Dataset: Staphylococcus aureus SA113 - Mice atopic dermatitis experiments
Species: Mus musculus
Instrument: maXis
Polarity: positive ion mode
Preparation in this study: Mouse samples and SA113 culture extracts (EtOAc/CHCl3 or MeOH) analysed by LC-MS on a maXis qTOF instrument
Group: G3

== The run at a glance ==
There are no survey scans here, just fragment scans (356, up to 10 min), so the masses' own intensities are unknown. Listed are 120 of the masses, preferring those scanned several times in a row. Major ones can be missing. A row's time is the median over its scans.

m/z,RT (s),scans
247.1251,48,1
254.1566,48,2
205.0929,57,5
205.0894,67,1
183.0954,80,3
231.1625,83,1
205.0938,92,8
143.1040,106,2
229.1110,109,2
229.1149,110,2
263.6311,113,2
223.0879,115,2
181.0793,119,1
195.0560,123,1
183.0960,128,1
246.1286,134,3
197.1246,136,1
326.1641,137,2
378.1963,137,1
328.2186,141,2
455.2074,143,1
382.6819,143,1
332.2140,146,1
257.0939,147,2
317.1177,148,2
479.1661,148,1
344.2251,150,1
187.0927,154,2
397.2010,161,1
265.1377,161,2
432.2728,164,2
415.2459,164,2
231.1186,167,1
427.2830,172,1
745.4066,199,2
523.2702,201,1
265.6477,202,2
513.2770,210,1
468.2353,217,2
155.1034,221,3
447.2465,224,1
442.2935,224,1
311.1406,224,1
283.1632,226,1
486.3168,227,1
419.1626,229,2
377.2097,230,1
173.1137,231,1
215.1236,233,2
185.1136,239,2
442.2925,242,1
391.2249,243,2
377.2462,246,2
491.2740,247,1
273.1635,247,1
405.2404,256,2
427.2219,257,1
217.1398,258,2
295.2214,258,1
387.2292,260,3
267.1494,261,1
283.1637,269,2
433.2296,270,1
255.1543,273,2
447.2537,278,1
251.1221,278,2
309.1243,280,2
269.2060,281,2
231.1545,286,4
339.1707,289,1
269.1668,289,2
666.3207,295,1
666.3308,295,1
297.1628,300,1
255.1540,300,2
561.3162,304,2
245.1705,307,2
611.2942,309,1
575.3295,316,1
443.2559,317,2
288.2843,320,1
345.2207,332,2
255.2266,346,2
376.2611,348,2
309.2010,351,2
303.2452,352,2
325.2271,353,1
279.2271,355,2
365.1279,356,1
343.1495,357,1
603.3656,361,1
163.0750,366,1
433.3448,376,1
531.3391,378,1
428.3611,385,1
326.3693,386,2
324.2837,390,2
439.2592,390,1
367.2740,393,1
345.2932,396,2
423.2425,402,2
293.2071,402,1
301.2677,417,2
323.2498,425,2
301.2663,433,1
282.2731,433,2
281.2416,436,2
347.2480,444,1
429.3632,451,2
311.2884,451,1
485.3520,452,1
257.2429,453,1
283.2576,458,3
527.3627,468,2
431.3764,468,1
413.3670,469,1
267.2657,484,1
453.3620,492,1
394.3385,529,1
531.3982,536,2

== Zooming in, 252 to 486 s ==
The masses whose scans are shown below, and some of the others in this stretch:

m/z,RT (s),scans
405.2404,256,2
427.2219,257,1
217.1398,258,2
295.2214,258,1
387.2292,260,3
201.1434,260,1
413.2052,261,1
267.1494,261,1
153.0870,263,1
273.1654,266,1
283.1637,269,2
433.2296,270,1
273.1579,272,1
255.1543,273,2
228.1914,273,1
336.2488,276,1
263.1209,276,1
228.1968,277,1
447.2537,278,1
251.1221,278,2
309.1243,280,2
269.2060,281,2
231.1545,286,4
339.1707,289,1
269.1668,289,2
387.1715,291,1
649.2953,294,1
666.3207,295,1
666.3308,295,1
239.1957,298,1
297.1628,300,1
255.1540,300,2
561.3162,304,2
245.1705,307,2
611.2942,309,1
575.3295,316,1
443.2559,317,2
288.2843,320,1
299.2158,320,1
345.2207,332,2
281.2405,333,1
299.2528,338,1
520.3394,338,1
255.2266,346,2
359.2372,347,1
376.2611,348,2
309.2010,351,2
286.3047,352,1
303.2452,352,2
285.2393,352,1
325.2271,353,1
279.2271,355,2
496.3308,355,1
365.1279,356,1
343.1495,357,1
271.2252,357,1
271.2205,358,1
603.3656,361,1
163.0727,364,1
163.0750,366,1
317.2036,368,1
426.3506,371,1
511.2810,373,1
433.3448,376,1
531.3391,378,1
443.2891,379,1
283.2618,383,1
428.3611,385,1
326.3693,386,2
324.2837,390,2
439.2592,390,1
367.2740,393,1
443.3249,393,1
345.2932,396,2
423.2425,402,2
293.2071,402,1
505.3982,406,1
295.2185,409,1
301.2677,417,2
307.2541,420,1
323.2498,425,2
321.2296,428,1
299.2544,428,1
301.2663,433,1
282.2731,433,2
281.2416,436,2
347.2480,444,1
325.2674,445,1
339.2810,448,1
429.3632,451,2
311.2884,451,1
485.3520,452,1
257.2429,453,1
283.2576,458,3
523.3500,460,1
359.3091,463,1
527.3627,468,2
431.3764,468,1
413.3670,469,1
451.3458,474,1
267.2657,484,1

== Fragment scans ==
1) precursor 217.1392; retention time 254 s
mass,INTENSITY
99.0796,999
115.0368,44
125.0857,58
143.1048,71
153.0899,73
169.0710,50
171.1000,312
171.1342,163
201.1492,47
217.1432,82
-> Mass differences fit CH2O2 to 171.1342, C2H6O to 171.1000.

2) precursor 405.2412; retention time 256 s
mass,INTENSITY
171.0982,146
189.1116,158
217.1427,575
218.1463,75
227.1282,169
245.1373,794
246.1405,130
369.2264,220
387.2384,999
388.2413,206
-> Ion formula probably C20H37O8+.
Peak formulas, by exact mass:
189.1116 C9H17O4+
217.1427 C11H21O4+
227.1282 C12H19O4+
245.1373 C12H21O5+
369.2264 C20H33O6+ (loss of 2 H2O)
387.2384 C20H35O7+ (loss of H2O)

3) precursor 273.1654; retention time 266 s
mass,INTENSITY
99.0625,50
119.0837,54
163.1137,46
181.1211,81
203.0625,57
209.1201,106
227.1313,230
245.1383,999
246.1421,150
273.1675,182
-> Ion formula probably C12H26NaO5+.
Chance of each structure for C12H26O5 [M+Na]+:
3,6,9,12,15-Pentaoxaheptadecane, CCOCCOCCOCCOCCOCC: 42%
something else: 58%
Peak formulas, by exact mass:
163.1137 C11H15O+
245.1383 C10H22NaO5+ (loss of C2H4)
273.1675 C12H26NaO5+ precursor

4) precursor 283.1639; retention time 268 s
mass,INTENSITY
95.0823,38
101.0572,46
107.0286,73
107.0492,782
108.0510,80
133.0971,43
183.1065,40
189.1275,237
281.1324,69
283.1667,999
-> Ranked ion formulas (unconfirmed): C14H23N2O4+, score 0.22.

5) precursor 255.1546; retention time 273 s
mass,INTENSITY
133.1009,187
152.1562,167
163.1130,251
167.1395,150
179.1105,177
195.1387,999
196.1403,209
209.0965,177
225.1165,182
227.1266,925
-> Ion formula probably C12H24NaO4+.
Peak formulas, by exact mass:
133.1009 C10H13+
163.1130 C11H15O+
167.1395 C9H20NaO+ (loss of C3H4O3)
195.1387 C12H19O2+
227.1266 C10H20NaO4+ (loss of C2H4)

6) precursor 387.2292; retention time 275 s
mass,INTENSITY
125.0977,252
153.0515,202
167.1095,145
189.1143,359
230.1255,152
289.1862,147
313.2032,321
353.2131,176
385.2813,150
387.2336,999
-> Low-mass fragments fit 125.0977 C8H13O+.

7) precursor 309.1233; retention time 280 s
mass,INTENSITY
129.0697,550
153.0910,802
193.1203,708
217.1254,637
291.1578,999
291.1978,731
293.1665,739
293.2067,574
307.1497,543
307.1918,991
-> No annotation.

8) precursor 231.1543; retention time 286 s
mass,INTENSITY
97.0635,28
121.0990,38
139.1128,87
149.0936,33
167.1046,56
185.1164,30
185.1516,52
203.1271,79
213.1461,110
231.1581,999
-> Mass differences fit H2O to 213.1461, CH2O2 to 185.1516.

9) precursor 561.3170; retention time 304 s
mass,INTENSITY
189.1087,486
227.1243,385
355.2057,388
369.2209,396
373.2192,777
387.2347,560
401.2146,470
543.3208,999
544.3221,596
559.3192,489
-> Ion formula probably C28H49O11+.
Peak formulas, by exact mass:
373.2192 C19H33O7+
387.2347 C20H35O7+
401.2146 C20H33O8+
543.3208 C28H47O10+ (loss of H2O)

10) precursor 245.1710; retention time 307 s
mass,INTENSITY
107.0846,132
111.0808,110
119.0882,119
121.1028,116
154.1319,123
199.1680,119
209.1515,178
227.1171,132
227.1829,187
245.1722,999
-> Mass differences fit 2 H2O to 209.1515, CH2O2 to 199.1680.

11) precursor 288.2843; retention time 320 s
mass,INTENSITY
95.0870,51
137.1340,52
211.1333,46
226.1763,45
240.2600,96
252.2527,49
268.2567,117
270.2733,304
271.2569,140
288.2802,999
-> Unassigned.

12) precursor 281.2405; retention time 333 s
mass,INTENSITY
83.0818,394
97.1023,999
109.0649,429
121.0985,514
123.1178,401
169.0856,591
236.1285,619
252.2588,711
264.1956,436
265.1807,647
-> Not annotated.

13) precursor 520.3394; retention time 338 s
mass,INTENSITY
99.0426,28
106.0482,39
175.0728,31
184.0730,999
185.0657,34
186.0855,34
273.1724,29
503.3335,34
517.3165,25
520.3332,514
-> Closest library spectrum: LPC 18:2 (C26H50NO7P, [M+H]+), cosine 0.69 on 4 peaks; too weak to name it.

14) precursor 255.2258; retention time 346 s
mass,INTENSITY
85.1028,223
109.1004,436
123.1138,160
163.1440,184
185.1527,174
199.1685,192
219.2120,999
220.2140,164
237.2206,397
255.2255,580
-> Unassigned.

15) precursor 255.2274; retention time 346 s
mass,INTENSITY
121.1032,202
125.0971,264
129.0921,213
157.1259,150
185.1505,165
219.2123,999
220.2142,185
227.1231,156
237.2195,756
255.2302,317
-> Ion formula probably C16H31O2+. This scan alone may not settle the call.
Peak formulas, by exact mass:
125.0971 C8H13O+
129.0921 C7H13O2+
219.2123 C16H27+ (loss of 2 H2O)
237.2195 C16H29O+ (loss of H2O)
255.2302 C16H31O2+ precursor

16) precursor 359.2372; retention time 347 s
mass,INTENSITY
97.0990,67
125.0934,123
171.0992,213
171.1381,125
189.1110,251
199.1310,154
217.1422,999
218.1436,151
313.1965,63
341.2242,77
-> No annotation.

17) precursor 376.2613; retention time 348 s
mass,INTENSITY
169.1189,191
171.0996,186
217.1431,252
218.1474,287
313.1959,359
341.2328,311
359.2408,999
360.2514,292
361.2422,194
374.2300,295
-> Mass differences fit NH3 to 359.2408.

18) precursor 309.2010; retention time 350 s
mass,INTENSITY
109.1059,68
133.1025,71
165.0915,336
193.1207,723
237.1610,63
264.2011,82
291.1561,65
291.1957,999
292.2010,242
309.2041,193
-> Ion C18H29O4+, likely [M+H]+ of C18H28O4; structure open. This scan alone may not settle the call.
Peak formulas, by exact mass:
133.1025 C10H13+
165.0915 C10H13O2+
291.1957 C18H27O3+ (loss of H2O)
309.2041 C18H29O4+ precursor

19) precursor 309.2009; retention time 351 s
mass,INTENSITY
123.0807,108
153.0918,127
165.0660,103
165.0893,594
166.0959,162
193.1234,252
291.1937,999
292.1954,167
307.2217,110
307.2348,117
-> Ion C18H29O4+, likely [M+H]+ of C18H28O4; structure open. This scan alone may not settle the call.
Peak formulas, by exact mass:
123.0807 C8H11O+
153.0918 C9H13O2+
193.1234 C12H17O2+
291.1937 C18H27O3+ (loss of H2O)

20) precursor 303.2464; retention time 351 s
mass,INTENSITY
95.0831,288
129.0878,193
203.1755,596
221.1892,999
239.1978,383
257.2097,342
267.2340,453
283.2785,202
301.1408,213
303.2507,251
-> Unassigned.

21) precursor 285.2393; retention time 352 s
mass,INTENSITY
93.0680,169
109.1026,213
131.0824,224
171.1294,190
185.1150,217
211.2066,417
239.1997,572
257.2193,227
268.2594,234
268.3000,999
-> Ion formula probably C17H33O3+. This ion alone may not settle the call. Much of the strong signal is not assigned to this ion.

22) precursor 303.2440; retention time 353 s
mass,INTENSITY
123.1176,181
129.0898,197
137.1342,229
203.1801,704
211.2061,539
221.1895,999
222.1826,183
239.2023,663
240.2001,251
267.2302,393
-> Low-mass fragments fit 137.1342 C10H17+, 123.1176 C9H15+.

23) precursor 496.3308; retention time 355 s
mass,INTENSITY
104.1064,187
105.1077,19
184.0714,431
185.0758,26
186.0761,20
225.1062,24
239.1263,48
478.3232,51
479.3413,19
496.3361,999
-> The ion is C24H51NO7P+.

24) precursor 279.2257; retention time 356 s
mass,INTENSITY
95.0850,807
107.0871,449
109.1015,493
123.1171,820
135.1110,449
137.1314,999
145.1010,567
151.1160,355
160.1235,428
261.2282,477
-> Ranked ion formulas (unconfirmed): C13H31N2O4+, score 0.17.

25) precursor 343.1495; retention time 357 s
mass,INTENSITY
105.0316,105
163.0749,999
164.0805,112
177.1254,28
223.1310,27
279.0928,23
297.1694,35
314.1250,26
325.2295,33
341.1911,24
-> [M+H]+ of C20H22O5; a weak lead is Di(propylene glycol) dibenzoate, CC(COCC(C)OC(=O)c1ccccc1)OC(=O)c1ccccc1 or something close to it. This scan alone may not settle the call.
Chance of each structure for C20H22O5 [M+H]+:
Di(propylene glycol) dibenzoate, CC(COCC(C)OC(=O)c1ccccc1)OC(=O)c1ccccc1: 28%
2-(2-benzoyloxypropoxy)propyl benzoate, CC(COC(=O)c1ccccc1)OCC(C)OC(=O)c1ccccc1: 3%
something else: 69%
Peak formulas, by exact mass:
163.0749 C10H11O2+

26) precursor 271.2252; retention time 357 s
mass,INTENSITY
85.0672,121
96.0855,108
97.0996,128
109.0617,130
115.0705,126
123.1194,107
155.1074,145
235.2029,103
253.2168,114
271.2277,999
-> Ion formula probably C16H31O3+. This scan alone may not settle the call.

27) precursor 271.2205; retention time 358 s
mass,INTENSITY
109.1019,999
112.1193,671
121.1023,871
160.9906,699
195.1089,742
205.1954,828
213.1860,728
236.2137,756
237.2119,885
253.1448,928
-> Low-mass fragments fit 121.1023 C9H13+, 109.1019 C8H13+.

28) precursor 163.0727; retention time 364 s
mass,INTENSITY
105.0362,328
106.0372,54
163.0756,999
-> The ion is C10H11O2+. This scan alone may not settle the call.

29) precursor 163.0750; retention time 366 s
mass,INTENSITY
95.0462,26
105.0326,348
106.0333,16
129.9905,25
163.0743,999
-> Ion C10H11O2+, likely [M+H]+ of C10H10O2; structure open.
Chance of each structure for C10H10O2 [M+H]+:
Benzoylacetone, CC(=O)CC(=O)c1ccccc1: 31%
1-(7-methoxycyclohepta-1,3,4,6-tetraen-1-yl)ethanone, COC1=CC=C=CC=C1C(C)=O: 16%
Allyl benzoate, C=CCOC(=O)c1ccccc1: 14%
something else: 39%
Peak formulas, by exact mass:
105.0326 C7H5O+ (loss of C3H6O)
163.0743 C10H11O2+ precursor

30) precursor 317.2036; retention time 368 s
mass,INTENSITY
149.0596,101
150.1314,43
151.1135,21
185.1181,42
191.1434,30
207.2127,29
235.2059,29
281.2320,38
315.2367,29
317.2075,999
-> Ion formula probably C18H30NaO3+. This ion alone may not settle the call.
Peak formulas, by exact mass:
149.0596 C9H9O2+
151.1135 C10H15O+
185.1181 C10H17O3+
191.1434 C13H19O+
207.2127 C15H27+
317.2075 C18H30NaO3+ precursor

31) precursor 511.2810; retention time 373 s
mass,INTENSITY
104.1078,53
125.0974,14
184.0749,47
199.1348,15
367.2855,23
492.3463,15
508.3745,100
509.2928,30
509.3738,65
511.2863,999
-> Low-mass fragments fit 104.1078 C5H14NO+. Commonly read as 104.1078 (choline), though other structures fit.

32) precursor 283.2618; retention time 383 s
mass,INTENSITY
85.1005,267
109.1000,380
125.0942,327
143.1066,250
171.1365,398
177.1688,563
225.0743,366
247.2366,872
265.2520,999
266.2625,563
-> Ion formula probably C18H35O2+.

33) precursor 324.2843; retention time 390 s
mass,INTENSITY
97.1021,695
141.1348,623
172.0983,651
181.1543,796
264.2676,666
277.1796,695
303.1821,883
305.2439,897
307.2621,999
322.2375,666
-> Mass differences fit NH3 to 307.2621, C2H4O2 to 264.2676. Low-mass fragments fit 97.1021 C7H13+.

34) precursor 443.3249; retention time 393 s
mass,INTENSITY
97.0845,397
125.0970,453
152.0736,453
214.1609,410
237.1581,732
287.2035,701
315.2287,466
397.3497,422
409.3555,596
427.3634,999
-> Not annotated.

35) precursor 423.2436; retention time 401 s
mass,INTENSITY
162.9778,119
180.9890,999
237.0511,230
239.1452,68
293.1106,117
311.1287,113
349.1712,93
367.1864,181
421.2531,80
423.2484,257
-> [M+H]+ of C20H39O7P, probably dibutyl 2-dibutoxyphosphorylbutanedioate, CCCCOC(=O)CC(C(=O)OCCCC)P(=O)(OCCCC)OCCCC.
Chance of each structure for C20H39O7P [M+H]+:
dibutyl 2-dibutoxyphosphorylbutanedioate, CCCCOC(=O)CC(C(=O)OCCCC)P(=O)(OCCCC)OCCCC: 72%
something else: 28%
Peak formulas, by exact mass:
180.9890 C4H6O6P+
237.0511 C8H14O6P+
311.1287 C12H24O7P+
367.1864 C16H32O7P+ (loss of C4H8)
423.2484 C20H40O7P+ precursor

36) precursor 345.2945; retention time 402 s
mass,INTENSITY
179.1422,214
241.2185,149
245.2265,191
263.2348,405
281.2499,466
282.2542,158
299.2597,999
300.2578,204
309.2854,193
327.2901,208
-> Ranked ion formulas (unconfirmed): C20H41O4+, score 0.32.

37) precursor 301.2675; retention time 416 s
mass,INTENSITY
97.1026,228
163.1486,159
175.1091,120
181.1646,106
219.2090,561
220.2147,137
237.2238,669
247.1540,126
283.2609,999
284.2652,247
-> Mass differences fit H2O to 283.2609. Low-mass fragments fit 97.1026 C7H13+.

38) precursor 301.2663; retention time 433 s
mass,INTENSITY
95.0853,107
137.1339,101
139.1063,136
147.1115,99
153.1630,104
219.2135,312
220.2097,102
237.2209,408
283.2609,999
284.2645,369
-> Low-mass fragments fit 153.1630 C11H21+, 137.1339 C10H17+.

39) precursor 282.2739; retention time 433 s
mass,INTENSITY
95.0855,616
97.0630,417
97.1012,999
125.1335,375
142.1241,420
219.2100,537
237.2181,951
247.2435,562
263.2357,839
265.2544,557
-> Mass differences fit C2H7N to 237.2181.

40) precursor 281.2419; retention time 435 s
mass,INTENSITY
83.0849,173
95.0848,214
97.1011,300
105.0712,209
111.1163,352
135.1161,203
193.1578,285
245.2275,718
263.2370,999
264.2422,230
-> Ion C18H33O2+, likely [M+H]+ of C18H32O2; structure open. Likely class: Fatty Acyls.
Peak formulas, by exact mass:
83.0849 C6H11+
95.0848 C7H11+
97.1011 C7H13+
105.0712 C8H9+
111.1163 C8H15+
135.1161 C10H15+
193.1578 C13H21O+ (loss of C5H12O)
245.2275 C18H29+ (loss of 2 H2O)
263.2370 C18H31O+ (loss of H2O)

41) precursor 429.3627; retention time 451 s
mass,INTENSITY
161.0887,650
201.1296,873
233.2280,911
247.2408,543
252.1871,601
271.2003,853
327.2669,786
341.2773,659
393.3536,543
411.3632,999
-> Ranked ion formulas (unconfirmed): C24H49N2O4+, score 0.15.

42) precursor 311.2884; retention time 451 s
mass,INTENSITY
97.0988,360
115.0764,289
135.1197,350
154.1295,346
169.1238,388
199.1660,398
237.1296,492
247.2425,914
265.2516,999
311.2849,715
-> Mass differences fit C2H6O to 265.2516.

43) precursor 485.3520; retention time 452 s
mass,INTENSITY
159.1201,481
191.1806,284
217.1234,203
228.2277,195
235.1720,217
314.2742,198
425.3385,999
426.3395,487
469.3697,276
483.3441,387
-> Mass differences fit C2H4O2 to 425.3385.

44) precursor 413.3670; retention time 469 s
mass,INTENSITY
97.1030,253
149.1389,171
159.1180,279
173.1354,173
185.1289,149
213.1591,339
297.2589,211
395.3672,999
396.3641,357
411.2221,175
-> Low-mass fragments fit 159.1180 C12H15+, 149.1389 C5H17N4O+, 97.1030 C7H13+.

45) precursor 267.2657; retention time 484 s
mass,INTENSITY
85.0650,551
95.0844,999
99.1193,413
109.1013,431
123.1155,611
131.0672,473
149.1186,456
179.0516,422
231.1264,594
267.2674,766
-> Ion formula probably C18H35O+.

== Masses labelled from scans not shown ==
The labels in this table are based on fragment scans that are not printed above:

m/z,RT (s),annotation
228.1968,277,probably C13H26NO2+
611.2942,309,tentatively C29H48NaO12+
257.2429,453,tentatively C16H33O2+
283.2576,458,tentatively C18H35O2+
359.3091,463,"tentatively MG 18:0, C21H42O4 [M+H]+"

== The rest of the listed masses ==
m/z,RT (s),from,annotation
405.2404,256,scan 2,tentatively C20H37O8+
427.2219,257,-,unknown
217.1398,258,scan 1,unknown
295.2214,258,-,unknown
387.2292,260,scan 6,unknown
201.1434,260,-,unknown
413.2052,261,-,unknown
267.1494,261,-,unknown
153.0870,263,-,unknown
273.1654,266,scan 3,tentatively C12H26NaO5+
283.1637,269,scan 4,unknown
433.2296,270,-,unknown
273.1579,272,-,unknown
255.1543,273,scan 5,tentatively C12H24NaO4+
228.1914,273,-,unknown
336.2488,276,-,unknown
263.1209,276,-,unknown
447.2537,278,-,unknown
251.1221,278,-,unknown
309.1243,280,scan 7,unknown
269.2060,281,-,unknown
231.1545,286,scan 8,unknown
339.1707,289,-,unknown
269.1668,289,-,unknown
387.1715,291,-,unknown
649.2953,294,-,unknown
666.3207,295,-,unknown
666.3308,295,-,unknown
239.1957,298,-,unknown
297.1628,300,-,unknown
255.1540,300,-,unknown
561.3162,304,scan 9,tentatively C28H49O11+
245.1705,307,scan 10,unknown
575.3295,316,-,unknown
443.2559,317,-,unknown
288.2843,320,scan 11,unknown
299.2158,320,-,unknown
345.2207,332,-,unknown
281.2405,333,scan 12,unknown
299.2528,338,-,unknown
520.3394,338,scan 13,unknown
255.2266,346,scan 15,tentatively C16H31O2+
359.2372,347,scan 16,unknown
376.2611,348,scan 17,unknown
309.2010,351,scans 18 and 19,probably C18H28O4 [M+H]+
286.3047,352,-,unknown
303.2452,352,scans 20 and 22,unknown
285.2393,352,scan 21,tentatively C17H33O3+ (the spectrum may be mixed)
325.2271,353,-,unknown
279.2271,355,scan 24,unknown
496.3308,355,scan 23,probably C24H51NO7P+
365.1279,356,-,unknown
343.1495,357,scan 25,"tentatively Di(propylene glycol) dibenzoate or an isomer, C20H22O5 [M+H]+, usually a lab contaminant"
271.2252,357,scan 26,tentatively C16H31O3+
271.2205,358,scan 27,unknown
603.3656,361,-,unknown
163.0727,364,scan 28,probably C10H11O2+
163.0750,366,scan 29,probably C10H10O2 [M+H]+
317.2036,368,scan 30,tentatively C18H30NaO3+
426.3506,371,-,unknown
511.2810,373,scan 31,unknown
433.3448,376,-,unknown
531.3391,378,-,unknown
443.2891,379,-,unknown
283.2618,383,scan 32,tentatively C18H35O2+
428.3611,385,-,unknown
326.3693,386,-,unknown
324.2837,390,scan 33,unknown
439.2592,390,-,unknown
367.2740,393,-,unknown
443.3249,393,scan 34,unknown
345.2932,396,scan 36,unknown
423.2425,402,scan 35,"likely dibutyl 2-dibutoxyphosphorylbutanedioate, C20H39O7P [M+H]+, usually a lab contaminant"
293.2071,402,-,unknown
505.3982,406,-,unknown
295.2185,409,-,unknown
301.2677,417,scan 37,unknown
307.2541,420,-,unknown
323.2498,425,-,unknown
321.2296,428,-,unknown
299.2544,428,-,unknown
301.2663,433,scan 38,unknown
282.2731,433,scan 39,unknown
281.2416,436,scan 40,probably C18H32O2 [M+H]+
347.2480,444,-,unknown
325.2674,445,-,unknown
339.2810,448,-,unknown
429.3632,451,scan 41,unknown
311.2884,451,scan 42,unknown
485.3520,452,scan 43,unknown
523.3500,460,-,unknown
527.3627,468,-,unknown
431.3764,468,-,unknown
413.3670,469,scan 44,unknown
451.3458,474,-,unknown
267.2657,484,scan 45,tentatively C18H35O+